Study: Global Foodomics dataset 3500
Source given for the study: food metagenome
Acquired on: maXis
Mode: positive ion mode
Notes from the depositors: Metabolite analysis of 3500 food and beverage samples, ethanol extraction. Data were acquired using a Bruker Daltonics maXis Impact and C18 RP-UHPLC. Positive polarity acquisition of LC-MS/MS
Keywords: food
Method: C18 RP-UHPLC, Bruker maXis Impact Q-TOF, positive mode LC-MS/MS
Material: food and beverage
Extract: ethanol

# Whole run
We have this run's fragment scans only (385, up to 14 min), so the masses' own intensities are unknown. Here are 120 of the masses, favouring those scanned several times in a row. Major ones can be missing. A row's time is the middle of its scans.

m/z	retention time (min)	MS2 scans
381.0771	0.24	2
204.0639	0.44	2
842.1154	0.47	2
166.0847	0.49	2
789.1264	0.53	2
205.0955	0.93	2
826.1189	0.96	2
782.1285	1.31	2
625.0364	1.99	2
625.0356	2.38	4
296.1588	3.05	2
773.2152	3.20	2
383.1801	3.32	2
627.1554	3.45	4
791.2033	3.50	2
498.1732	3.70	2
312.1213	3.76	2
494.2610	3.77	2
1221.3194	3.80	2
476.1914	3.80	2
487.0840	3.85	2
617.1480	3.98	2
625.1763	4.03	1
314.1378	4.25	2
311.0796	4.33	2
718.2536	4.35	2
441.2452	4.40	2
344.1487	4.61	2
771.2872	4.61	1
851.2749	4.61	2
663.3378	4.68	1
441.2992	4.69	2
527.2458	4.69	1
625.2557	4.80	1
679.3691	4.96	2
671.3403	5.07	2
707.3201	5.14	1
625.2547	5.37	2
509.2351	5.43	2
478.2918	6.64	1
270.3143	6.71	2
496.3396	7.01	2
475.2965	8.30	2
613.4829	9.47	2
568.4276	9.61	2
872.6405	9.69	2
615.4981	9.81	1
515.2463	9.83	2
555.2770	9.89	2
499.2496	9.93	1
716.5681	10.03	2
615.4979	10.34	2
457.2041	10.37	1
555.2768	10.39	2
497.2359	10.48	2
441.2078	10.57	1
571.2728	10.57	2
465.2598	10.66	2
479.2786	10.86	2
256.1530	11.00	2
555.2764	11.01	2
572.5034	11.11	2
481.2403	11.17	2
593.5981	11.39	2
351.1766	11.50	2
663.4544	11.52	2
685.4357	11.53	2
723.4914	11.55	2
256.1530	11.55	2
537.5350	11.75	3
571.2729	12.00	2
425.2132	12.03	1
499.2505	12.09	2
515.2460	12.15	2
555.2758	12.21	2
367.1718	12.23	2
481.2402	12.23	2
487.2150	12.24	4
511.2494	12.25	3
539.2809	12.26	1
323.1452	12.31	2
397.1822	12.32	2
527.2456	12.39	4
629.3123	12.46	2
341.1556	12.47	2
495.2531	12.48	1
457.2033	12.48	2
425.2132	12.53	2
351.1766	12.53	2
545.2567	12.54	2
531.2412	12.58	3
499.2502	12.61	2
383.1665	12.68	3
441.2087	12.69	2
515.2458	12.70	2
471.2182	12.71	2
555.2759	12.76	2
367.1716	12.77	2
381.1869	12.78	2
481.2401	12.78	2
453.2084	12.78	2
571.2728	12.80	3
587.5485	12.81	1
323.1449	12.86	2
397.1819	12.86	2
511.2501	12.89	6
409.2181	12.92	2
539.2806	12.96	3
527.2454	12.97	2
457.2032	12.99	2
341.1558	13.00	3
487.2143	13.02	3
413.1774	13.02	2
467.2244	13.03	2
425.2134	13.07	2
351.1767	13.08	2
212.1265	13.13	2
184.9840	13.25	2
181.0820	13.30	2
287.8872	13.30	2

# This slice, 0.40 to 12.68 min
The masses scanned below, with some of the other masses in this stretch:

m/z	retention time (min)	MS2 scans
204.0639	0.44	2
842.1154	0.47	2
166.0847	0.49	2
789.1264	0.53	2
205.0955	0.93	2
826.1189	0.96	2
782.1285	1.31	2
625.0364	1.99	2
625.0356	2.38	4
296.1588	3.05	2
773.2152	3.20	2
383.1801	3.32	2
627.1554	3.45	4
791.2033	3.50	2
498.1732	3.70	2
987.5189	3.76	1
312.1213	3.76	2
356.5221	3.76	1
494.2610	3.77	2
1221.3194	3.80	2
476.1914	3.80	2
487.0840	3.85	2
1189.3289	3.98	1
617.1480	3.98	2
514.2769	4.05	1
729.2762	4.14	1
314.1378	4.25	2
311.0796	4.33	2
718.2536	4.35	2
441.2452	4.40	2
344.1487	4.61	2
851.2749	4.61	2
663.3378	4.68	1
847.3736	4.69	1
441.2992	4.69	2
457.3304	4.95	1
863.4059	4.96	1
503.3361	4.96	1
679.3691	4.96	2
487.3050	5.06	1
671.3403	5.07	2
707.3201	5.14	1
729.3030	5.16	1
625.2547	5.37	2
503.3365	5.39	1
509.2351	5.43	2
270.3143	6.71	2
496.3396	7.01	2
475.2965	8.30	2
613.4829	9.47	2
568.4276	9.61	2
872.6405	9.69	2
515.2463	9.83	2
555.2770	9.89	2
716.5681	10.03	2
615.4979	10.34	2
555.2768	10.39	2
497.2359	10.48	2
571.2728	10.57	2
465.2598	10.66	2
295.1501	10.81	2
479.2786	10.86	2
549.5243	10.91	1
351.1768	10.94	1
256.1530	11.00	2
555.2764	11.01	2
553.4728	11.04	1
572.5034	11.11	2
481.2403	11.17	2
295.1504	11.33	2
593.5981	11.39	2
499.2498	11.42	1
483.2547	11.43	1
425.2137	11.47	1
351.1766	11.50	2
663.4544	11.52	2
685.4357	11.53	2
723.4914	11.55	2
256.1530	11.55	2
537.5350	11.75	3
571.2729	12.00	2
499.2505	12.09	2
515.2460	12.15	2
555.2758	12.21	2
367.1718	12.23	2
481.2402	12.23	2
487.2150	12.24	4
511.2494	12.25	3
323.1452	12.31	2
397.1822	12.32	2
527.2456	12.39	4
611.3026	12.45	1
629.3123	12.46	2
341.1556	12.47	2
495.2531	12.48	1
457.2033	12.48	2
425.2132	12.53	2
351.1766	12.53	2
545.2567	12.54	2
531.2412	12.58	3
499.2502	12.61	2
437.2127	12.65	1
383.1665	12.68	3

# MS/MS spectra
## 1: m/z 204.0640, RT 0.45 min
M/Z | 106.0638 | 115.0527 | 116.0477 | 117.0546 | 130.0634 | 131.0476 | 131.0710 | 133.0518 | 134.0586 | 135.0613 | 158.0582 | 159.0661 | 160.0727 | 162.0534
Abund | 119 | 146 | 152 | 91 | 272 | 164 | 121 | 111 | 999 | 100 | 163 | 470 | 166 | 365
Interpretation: Peaks explained: 162.0534 C9H8NO2+, 160.0727 C10H10NO+, 134.0586 C8H8NO+, 130.0634 C9H8N+. Composition C11H10NO3+; not identified further. Estimated probability 1.00.

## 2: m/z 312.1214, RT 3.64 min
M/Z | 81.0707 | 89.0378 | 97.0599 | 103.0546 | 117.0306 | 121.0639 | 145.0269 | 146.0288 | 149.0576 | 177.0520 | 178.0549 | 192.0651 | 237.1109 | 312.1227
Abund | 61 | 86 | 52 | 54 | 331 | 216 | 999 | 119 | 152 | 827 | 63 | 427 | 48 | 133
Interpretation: Composition C18H18NO4+; not identified further. Estimated probability 1.00.

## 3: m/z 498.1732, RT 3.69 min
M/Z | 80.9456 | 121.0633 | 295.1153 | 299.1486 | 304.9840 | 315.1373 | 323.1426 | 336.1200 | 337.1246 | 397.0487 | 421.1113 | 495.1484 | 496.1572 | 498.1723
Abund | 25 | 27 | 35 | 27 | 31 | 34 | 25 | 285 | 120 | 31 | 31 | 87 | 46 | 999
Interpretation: Mass differences fit C6H10O5 to 336.1200. [M+Na]+ of C24H29NO9; a weak lead is N-feruloyl tyramine-4-O-glucoside, COc1cc(C=CC(=O)NCCc2ccc(OC3OC(CO)C(O)C(O)C3O)cc2)ccc1O or something close to it. This scan alone may not settle the call. Estimated probability 0.51.
Structure candidates for C24H29NO9 [M+Na]+, most likely first:
N-feruloyl tyramine-4-O-glucoside, COc1cc(C=CC(=O)NCCc2ccc(OC3OC(CO)C(O)C(O)C3O)cc2)ccc1O 0.20
COc1cc(C=CC(=O)NCCc2ccc(O)cc2)ccc1OC1OC(CO)C(O)C(O)C1O 0.04
COc1cc(CCNC(=O)C=Cc2ccc(OC3OC(CO)C(O)C(O)C3O)cc2)ccc1O 0.03
none of these 0.73

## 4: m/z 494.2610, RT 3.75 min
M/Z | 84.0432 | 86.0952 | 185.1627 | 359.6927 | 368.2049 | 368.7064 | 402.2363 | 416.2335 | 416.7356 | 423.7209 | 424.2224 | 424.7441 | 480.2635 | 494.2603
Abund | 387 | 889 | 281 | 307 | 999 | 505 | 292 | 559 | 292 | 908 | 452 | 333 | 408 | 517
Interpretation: Fragments with one fitting formula: 86.0952 C5H12N+. Formula: undetermined. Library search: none.

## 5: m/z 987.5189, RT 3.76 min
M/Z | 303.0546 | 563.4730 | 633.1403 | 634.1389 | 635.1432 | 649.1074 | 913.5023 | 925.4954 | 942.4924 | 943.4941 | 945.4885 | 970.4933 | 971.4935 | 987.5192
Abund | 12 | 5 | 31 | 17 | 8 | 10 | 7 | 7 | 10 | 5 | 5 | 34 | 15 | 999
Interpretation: Mass differences fit NH3 to 970.4933, CH3NO to 942.4924. Formula: undetermined. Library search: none.

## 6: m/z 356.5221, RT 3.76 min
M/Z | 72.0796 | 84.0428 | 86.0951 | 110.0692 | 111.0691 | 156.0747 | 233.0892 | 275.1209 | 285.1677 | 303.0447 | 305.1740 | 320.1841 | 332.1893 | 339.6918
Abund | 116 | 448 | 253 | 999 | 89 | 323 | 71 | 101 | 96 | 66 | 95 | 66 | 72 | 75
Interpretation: Fragments with one fitting formula: 86.0951 C5H12N+, 72.0796 C4H10N+. Formula: undetermined. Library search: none.

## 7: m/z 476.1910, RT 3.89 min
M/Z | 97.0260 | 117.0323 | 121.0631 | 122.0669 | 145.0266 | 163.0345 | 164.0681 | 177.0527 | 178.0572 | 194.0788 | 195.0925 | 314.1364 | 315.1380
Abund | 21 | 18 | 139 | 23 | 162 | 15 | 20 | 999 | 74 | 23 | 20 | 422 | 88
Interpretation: C24H30NO9+; most likely C24H29NO9 as [M+H]+. No structure assigned. Estimated probability 0.99. Likely class: Organooxygen compounds.
Structure candidates for C24H29NO9 [M+H]+, most likely first:
COc1cc(C=CC(=O)NCCc2ccc(O)cc2)ccc1OC1OC(CO)C(O)C(O)C1O 0.47
N-feruloyl tyramine-4-O-glucoside, COc1cc(C=CC(=O)NCCc2ccc(OC3OC(CO)C(O)C(O)C3O)cc2)ccc1O 0.30
none of these 0.23

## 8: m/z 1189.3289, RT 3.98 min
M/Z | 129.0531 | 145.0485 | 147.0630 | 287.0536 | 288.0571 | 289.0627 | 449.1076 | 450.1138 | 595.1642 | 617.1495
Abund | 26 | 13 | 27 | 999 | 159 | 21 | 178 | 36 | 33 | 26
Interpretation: Composition C54H61O30+; not identified further. Estimated probability 0.99. Likely class: Flavonoids.
Structure candidates for C27H30O15 [2M+H]+, most likely first:
kaempferol-3-O-rutinoside, CC1OC(OCC2OC(Oc3c(-c4ccc(O)cc4)oc4cc(O)cc(O)c4c3=O)C(O)C(O)C2O)C(O)C(O)C1O 0.18
Kaempferol-7-O-neohesperidoside, CC1OC(OC2C(Oc3c(-c4ccc(O)cc4)oc4cc(O)cc(O)c4c3=O)OC(CO)C(O)C2O)C(O)C(O)C1O 0.05
kaempferol 3-O-rhamnoside-7-O-glucoside, CC1OC(Oc2c(-c3ccc(O)cc3)oc3cc(OC4OC(CO)C(O)C(O)C4O)cc(O)c3c2=O)C(O)C(O)C1O 0.04
Kaempferol 7-O-rutinoside, CC1OC(OCC2OC(Oc3cc(O)c4c(=O)c(O)c(-c5ccc(O)cc5)oc4c3)C(O)C(O)C2O)C(O)C(O)C1O 0.04
Kaempferol-3-O-glucoside-3''-rhamnoside, CC1OC(OC2C(O)C(CO)OC(Oc3c(-c4ccc(O)cc4)oc4cc(O)cc(O)c4c3=O)C2O)C(O)C(O)C1O 0.03
none of these 0.66

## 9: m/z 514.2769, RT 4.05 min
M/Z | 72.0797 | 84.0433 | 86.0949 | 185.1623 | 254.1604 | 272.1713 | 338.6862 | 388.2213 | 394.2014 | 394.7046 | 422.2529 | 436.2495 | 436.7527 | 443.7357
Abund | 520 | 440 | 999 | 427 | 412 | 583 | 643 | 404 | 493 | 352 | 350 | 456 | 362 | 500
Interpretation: Fragments with one fitting formula: 86.0949 C5H12N+, 72.0797 C4H10N+. Formula: undetermined. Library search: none.

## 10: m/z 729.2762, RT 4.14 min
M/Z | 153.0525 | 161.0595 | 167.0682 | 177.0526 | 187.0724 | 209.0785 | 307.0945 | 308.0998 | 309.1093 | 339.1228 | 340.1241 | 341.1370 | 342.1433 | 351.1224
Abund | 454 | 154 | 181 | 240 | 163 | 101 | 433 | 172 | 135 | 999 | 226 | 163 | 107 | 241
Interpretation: Composition C37H45O15+; not identified further. Estimated probability 0.92.

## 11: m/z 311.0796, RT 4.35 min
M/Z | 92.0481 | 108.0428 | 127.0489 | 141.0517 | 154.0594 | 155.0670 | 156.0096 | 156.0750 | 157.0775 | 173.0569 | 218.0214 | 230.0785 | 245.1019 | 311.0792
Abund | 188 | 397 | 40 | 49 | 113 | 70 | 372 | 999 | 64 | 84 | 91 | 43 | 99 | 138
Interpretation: Fragment formulas: 156.0750 C6H10N3O2+, 156.0096 C6H6NO2S+, 108.0428 C6H6NO+, 92.0481 C6H6N+. Sulfadimethoxine, C12H14N4O4S, [M+H]+, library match (level 2). SMILES COc1cc(NS(=O)(=O)c2ccc(N)cc2)nc(OC)n1 The spectrum does not separate it from Sulfadoxine (COc1ncnc(NS(=O)(=O)c2ccc(N)cc2)c1OC).

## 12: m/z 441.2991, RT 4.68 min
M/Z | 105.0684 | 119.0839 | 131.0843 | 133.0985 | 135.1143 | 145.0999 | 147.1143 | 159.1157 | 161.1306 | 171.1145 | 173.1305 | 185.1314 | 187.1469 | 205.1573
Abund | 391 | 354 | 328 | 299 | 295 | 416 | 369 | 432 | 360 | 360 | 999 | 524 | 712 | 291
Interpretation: Assigned ions: 187.1469 C14H19+, 185.1314 C14H17+, 173.1305 C13H17+, 159.1157 C12H15+, 145.0999 C11H13+, 105.0684 C8H9+. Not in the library, but it fragments like Machaerogenin (CC1(CO)CC2C3=CCC4C5(C)CCC(O)C(C)(C)C5CCC4(C)C3(C)CCC23CC1OC3=O) offset by -30.0470 = -C2H6. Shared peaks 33, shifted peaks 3. That gives C28H40O4 ([M+H]+). Treat the relationship as a lead only.

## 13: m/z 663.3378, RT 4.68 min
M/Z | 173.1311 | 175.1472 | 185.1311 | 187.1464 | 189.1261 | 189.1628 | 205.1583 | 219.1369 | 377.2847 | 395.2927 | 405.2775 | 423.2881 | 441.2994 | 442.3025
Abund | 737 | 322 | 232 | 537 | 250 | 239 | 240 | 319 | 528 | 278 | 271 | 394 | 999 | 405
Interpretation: Ranked ion formulas (unconfirmed): C35H51O12+, score 0.11. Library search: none.

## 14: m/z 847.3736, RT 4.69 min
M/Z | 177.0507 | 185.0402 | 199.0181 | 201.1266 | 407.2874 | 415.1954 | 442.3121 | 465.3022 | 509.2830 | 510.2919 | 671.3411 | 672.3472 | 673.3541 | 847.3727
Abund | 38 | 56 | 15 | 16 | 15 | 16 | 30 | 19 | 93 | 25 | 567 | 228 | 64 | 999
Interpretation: Mass differences fit C6H8O6 to 671.3411. Best ion formula, uncertain: C41H60NaO17+. Estimated probability 0.66.

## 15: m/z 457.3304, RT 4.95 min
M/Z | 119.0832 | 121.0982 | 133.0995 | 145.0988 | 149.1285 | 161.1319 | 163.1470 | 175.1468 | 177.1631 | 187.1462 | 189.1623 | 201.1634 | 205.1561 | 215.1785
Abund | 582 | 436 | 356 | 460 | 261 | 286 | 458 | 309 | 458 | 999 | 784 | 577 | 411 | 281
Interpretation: Best ion formula, uncertain: C29H45O4+. This scan alone may not settle the call. Estimated probability 0.90.

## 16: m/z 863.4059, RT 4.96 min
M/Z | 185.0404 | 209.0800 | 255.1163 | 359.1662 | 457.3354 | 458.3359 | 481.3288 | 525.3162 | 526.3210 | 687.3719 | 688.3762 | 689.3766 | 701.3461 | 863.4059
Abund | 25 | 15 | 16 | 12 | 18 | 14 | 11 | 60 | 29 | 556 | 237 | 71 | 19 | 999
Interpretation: C42H64NaO17+; most likely C42H64O17 as [M+Na]+. No structure assigned. Estimated probability 0.94. Likely class: Prenol lipids.
Structure candidates for C42H64O17 [M+Na]+, most likely first:
CC1(C)CCC2(C(=O)OC3OC(CO)C(O)C(O)C3O)CCC3(C)C(=CCC4C5(C)CC(O)C(OC6OC(C(=O)O)C(O)C(O)C6O)C(C)(C(=O)O)C5CCC43C)C2C1 0.07
CC1(C)CCC2(C(=O)OC3OC(CO)C(O)C(O)C3O)CCC3(C)C(=CCC4C5(C)CC(O)C(OC6OC(C(=O)O)C(O)C(O)C6O)C(C)(C=O)C5CCC43C)C2C1O (in silico) 0.05
CC1CCC2(C(=O)OC3OC(CO)C(O)C(O)C3O)CCC3(C)C(=CCC4C5(C)CC(O)C(OC6OC(C(=O)O)C(O)C(O)C6O)C(C)(C=O)C5CCC43C)C2C1(C)O (in silico) 0.04
none of these 0.84

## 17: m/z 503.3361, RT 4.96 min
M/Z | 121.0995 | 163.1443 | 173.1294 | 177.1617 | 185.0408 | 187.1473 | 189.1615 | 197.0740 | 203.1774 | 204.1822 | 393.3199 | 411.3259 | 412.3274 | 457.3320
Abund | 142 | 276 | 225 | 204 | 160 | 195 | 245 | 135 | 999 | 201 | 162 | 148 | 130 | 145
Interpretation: Likely Medicagenic acid, CC1(C)CCC2(C(=O)O)CCC3(C)C(=CCC4C5(C)CC(O)C(O)C(C)(C(=O)O)C5CCC43C)C2C1 or a close isomer (C30H46O6, [M+H]+). Estimated probability 0.78. Likely class: Prenol lipids.
Structure candidates for C30H46O6 [M+H]+, most likely first:
Medicagenic acid, CC1(C)CCC2(C(=O)O)CCC3(C)C(=CCC4C5(C)CC(O)C(O)C(C)(C(=O)O)C5CCC43C)C2C1 0.33
none of these 0.67

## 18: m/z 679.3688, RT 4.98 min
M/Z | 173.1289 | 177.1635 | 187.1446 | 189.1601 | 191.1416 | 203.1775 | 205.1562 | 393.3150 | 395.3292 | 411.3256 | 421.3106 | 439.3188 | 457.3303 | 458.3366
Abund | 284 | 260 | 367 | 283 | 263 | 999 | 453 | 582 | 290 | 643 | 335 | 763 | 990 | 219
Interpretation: C36H55O12+; most likely C36H54O12 as [M+H]+. No structure assigned. Estimated probability 0.94.

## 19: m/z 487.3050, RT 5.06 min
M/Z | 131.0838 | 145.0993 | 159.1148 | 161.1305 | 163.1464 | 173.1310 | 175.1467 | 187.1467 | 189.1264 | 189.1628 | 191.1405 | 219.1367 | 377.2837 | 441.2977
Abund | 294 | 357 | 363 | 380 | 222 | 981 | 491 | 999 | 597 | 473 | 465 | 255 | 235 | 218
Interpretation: Composition C29H43O6+; not identified further. Estimated probability 1.00.

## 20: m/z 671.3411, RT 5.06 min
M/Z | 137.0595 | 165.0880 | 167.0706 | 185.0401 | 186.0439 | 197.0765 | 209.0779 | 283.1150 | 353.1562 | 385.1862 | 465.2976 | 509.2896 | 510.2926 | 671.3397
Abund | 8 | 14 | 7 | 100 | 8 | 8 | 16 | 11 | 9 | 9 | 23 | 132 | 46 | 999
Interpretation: Mass differences fit C6H10O5 to 509.2896. Ranked ion formulas (unconfirmed): C41H48N2NaO5+, score 0.19. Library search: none.

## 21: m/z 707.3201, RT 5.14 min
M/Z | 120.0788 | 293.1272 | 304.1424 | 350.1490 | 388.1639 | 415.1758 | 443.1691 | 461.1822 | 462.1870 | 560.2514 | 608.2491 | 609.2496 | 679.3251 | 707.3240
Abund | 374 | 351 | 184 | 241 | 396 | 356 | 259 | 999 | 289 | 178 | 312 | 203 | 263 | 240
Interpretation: Mass differences fit CO to 679.3251. Ranked ion formulas (unconfirmed): C31H51N2O16+, score 0.10. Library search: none.

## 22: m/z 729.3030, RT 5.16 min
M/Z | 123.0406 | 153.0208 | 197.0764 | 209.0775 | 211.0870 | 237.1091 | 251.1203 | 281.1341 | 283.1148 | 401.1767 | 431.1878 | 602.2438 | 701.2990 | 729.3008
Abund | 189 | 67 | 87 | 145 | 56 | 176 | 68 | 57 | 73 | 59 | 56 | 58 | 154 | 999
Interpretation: Mass differences fit CO to 701.2990. Ranked ion formulas (unconfirmed): C40H45N2O11+, score 0.17. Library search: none.

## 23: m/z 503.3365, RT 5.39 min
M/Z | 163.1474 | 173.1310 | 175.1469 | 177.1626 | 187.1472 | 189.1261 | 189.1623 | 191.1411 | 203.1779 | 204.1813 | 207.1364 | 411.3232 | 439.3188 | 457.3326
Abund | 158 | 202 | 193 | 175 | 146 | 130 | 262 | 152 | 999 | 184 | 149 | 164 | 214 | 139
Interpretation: Mass differences fit CH2O2 + H2O to 439.3188. Likely Medicagenic acid, CC1(C)CCC2(C(=O)O)CCC3(C)C(=CCC4C5(C)CC(O)C(O)C(C)(C(=O)O)C5CCC43C)C2C1 or a close isomer (C30H46O6, [M+H]+). Estimated probability 0.81.
Structure candidates for C30H46O6 [M+H]+, most likely first:
Medicagenic acid, CC1(C)CCC2(C(=O)O)CCC3(C)C(=CCC4C5(C)CC(O)C(O)C(C)(C(=O)O)C5CCC43C)C2C1 0.34
none of these 0.66

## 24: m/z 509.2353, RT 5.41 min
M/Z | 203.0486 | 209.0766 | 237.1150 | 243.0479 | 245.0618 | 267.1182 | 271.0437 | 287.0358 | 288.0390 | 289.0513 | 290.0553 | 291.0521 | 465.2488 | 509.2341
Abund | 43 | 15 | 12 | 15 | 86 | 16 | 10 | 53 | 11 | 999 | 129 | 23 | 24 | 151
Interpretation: C24H38NaO10+; most likely C24H38O10 as [M+Na]+. No structure assigned. Estimated probability 0.98.

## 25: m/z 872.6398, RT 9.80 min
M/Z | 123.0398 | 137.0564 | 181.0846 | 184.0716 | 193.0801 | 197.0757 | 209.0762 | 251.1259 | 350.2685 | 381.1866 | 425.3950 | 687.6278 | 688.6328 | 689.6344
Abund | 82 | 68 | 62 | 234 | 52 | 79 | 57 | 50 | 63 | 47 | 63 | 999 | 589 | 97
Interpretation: PS 42:2, C48H90NO10P, [M+H]+; phosphatidylserine by its class-specific fragments. Only the total of carbons and double bonds is known.

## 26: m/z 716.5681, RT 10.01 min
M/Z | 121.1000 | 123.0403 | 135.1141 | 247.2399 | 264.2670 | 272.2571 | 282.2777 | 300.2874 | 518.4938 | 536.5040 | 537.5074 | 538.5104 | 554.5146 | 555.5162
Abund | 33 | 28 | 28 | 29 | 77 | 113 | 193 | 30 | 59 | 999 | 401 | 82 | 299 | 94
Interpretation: Composition C40H78NO9+; not identified further. Estimated probability 0.99. Likely class: Sphingolipids.

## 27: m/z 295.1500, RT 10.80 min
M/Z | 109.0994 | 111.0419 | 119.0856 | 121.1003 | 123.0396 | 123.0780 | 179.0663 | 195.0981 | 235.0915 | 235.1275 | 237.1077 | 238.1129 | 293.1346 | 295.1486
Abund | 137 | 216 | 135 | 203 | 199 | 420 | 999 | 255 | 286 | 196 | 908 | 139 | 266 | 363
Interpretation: Formula: undetermined. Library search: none.

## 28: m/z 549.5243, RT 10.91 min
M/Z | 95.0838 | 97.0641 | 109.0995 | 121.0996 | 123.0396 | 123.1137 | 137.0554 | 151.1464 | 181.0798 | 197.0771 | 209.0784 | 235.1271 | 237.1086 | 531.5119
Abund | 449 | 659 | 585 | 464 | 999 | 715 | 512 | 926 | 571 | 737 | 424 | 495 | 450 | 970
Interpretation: Mass differences fit H2O to 531.5119. Formula: undetermined. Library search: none.

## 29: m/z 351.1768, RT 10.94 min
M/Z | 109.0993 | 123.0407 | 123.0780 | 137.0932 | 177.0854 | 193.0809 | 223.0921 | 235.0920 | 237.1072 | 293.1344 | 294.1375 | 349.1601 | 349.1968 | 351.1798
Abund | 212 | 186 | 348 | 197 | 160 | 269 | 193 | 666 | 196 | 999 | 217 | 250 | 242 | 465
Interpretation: Peaks explained: 235.0920 C11H16NaO4+, 177.0854 C9H14NaO2+. C17H28NaO6+; most likely C17H28O6 as [M+Na]+. No structure assigned. Estimated probability 0.71.

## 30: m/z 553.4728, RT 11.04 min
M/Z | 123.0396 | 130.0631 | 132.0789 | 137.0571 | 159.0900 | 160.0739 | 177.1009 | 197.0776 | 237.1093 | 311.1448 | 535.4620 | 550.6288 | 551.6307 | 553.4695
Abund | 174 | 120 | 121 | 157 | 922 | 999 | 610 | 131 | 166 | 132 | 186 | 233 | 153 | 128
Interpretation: Mass differences fit H2O to 535.4620. Peaks explained: 535.4620 C36H59N2O+, 177.1009 C10H13N2O+, 160.0739 C10H10NO+, 159.0900 C10H11N2+, 132.0789 C9H10N+, 130.0631 C9H8N+. Likely the lipid FA 26:1 amide of serotonin (C36H60N2O2, [M+H]+). Estimated probability 0.76.

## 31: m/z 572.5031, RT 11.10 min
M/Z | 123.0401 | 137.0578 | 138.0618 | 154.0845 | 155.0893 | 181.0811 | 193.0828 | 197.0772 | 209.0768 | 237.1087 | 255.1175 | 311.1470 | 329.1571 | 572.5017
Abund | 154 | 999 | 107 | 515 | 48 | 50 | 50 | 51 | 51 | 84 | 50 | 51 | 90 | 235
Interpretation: Tentative: FA 29:1 amide of dopamine (C37H65NO3, [M+H]+). Belongs to N-acyl amide.

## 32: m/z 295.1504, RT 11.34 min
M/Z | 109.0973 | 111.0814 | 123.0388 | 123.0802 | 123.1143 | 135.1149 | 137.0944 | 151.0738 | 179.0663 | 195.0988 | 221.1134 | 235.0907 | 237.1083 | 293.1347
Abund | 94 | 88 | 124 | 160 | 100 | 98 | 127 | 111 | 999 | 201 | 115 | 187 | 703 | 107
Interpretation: Best ion formula, uncertain: C14H24NaO5+. This scan alone may not settle the call. Estimated probability 0.70.
Structure candidates for C14H24O5 [M+Na]+, most likely first:
1,2-bis[(4S)-2,2-dimethyl-1,3-dioxolan-4-yl]but-3-en-2-ol, C=CC(O)(CC1COC(C)(C)O1)C1COC(C)(C)O1 0.10
none of these 0.90

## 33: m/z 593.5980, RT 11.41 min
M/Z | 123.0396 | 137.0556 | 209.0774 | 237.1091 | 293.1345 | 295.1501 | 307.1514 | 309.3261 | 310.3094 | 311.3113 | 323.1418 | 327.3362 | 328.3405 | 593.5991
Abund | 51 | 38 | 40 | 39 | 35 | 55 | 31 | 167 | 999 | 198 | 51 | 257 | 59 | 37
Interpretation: Fragment formulas: 327.3362 C20H43N2O+, 310.3094 C20H40NO+, 309.3261 C20H41N2+. Likely CCCCCCCCCCCCCCCCCC(=O)NCCNC(=O)CCCCCCCCCCCCCCCCC or a close isomer (C38H76N2O2, [M+H]+). Estimated probability 0.72.

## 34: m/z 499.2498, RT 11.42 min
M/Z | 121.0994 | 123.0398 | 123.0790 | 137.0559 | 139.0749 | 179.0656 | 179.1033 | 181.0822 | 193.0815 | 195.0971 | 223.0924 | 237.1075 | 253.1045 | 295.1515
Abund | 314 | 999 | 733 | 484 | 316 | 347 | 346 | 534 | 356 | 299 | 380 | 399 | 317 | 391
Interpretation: Ranked ion formulas (unconfirmed): C23H40NaO10+, score 0.11. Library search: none.

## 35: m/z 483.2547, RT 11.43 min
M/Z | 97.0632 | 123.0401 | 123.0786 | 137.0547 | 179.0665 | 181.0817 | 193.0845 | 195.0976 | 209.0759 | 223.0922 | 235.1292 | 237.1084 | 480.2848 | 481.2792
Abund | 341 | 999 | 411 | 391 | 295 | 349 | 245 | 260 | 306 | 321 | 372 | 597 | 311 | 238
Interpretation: Ranked ion formulas (unconfirmed): C23H40NaO9+, score 0.10. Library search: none.

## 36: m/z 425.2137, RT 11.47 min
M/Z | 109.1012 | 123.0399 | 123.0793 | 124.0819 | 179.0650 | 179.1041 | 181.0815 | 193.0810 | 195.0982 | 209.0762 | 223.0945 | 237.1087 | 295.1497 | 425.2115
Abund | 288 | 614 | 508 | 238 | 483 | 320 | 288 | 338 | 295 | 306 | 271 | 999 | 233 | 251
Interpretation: C20H34NaO8+; most likely C20H34O8 as [M+Na]+. No structure assigned. Estimated probability 0.87.

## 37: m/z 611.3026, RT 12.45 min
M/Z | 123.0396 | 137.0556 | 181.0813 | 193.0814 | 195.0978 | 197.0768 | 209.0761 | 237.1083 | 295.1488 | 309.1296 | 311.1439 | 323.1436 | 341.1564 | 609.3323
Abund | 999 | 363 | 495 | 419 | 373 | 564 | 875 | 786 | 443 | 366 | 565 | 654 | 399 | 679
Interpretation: Ranked ion formulas (unconfirmed): C29H48NaO12+, score 0.09. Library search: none.

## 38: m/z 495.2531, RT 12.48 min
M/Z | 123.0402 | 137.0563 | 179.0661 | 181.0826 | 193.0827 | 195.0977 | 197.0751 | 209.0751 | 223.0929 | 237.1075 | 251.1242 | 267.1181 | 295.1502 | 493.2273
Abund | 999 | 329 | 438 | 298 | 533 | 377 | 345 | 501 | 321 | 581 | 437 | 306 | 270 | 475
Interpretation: Ranked ion formulas (unconfirmed): C24H40NaO9+, score 0.09. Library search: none.

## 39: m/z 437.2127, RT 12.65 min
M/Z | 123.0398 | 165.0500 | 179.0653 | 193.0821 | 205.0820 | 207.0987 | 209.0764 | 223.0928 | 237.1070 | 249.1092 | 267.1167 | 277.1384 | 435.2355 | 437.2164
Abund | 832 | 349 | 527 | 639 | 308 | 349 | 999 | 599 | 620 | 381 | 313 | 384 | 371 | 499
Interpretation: C21H34NaO8+; most likely C21H34O8 as [M+Na]+. No structure assigned. Estimated probability 0.91.

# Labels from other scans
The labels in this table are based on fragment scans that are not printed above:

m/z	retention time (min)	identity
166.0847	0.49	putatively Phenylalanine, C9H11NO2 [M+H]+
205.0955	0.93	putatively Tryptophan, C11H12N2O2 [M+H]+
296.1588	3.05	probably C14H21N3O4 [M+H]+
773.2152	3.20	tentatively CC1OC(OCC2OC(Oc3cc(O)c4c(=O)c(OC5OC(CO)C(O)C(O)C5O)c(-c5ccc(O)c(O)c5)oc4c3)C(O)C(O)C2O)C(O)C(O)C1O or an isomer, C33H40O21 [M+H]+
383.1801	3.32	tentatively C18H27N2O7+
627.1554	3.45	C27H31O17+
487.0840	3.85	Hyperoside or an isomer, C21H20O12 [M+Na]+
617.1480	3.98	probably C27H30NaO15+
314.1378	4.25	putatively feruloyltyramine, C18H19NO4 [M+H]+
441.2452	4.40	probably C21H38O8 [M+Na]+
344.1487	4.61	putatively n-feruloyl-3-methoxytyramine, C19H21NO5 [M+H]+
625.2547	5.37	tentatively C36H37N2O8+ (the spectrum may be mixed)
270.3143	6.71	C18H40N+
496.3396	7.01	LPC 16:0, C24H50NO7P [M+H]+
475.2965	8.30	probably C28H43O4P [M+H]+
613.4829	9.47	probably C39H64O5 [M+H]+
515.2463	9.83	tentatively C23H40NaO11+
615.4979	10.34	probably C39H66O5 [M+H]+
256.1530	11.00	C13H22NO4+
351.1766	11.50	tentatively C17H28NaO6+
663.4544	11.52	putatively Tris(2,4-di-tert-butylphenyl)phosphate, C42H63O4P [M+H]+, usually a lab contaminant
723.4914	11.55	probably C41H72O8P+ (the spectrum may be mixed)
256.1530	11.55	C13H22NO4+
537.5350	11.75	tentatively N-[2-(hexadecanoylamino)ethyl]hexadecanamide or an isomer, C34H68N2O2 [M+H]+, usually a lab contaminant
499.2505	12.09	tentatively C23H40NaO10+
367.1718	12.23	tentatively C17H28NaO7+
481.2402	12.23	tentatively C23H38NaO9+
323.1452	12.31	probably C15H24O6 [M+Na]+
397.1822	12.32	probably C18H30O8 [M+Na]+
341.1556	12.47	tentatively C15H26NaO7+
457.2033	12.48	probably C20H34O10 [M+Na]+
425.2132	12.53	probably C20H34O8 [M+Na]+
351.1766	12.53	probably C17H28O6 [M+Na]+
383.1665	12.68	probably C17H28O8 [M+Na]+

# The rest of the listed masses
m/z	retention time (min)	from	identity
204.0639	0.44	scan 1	C11H10NO3+
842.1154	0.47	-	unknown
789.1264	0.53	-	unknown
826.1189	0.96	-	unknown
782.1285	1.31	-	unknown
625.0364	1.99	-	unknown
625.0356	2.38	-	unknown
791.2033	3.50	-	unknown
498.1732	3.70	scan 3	tentatively N-feruloyl tyramine-4-O-glucoside or an isomer, C24H29NO9 [M+Na]+
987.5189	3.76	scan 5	unknown
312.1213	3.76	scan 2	C18H18NO4+
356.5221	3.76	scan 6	unknown
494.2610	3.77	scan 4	unknown
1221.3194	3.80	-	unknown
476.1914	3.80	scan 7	probably C24H29NO9 [M+H]+
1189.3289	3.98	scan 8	C54H61O30+
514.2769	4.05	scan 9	unknown
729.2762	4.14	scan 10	C37H45O15+
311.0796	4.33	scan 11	putatively Sulfadimethoxine or an isomer, C12H14N4O4S [M+H]+, often an added standard
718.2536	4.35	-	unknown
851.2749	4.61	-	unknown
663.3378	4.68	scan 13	unknown
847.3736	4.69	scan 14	tentatively C41H60NaO17+
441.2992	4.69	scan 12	probably C28H40O4 [M+H]+
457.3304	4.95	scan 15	tentatively C29H45O4+
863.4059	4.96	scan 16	probably C42H64O17 [M+Na]+
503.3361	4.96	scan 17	likely Medicagenic acid or an isomer, C30H46O6 [M+H]+
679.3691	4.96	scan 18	probably C36H54O12 [M+H]+
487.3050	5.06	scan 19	C29H43O6+
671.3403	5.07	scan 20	unknown
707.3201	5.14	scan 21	unknown
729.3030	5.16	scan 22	unknown
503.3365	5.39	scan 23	likely Medicagenic acid or an isomer, C30H46O6 [M+H]+
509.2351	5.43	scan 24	probably C24H38O10 [M+Na]+
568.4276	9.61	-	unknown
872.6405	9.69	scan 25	PS 42:2, C48H90NO10P [M+H]+
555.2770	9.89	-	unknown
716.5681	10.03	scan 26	C40H78NO9+
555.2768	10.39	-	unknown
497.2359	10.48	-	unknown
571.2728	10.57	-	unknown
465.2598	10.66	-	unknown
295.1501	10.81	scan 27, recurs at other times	unknown (perhaps background, or a peak's tail)
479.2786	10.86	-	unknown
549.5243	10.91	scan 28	unknown
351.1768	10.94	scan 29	probably C17H28O6 [M+Na]+
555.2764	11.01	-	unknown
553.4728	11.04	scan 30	likely FA 26:1 amide of serotonin, C36H60N2O2 [M+H]+
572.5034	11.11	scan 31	tentatively FA 29:1 amide of dopamine or an isomer, C37H65NO3 [M+H]+
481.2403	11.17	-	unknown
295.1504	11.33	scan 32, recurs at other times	tentatively C14H24NaO5+ (perhaps background, or a peak's tail)
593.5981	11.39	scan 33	likely CCCCCCCCCCCCCCCCCC(=O)NCCNC(=O)CCCCCCCCCCCCCCCCC or an isomer, C38H76N2O2 [M+H]+, usually a lab contaminant
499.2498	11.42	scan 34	unknown
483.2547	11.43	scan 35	unknown
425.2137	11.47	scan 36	probably C20H34O8 [M+Na]+
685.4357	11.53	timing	probably [M+Na]+ of the molecule that gives 663.4544 (putatively Tris(2,4-di-tert-butylphenyl)phosphate), usually a lab contaminant
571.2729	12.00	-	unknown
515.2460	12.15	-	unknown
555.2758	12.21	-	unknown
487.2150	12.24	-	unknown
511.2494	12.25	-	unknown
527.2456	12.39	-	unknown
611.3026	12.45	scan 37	unknown
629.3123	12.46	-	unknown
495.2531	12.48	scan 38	unknown
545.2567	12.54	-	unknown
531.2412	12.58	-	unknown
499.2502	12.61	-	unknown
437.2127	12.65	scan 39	probably C21H34O8 [M+Na]+

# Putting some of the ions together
- At 11.52 min, 2 masses probably come from one molecule, putatively Tris(2,4-di-tert-butylphenyl)phosphate (C42H63O4P), usually a lab contaminant: 663.4544 [M+H]+ and 685.4357 [M+Na]+.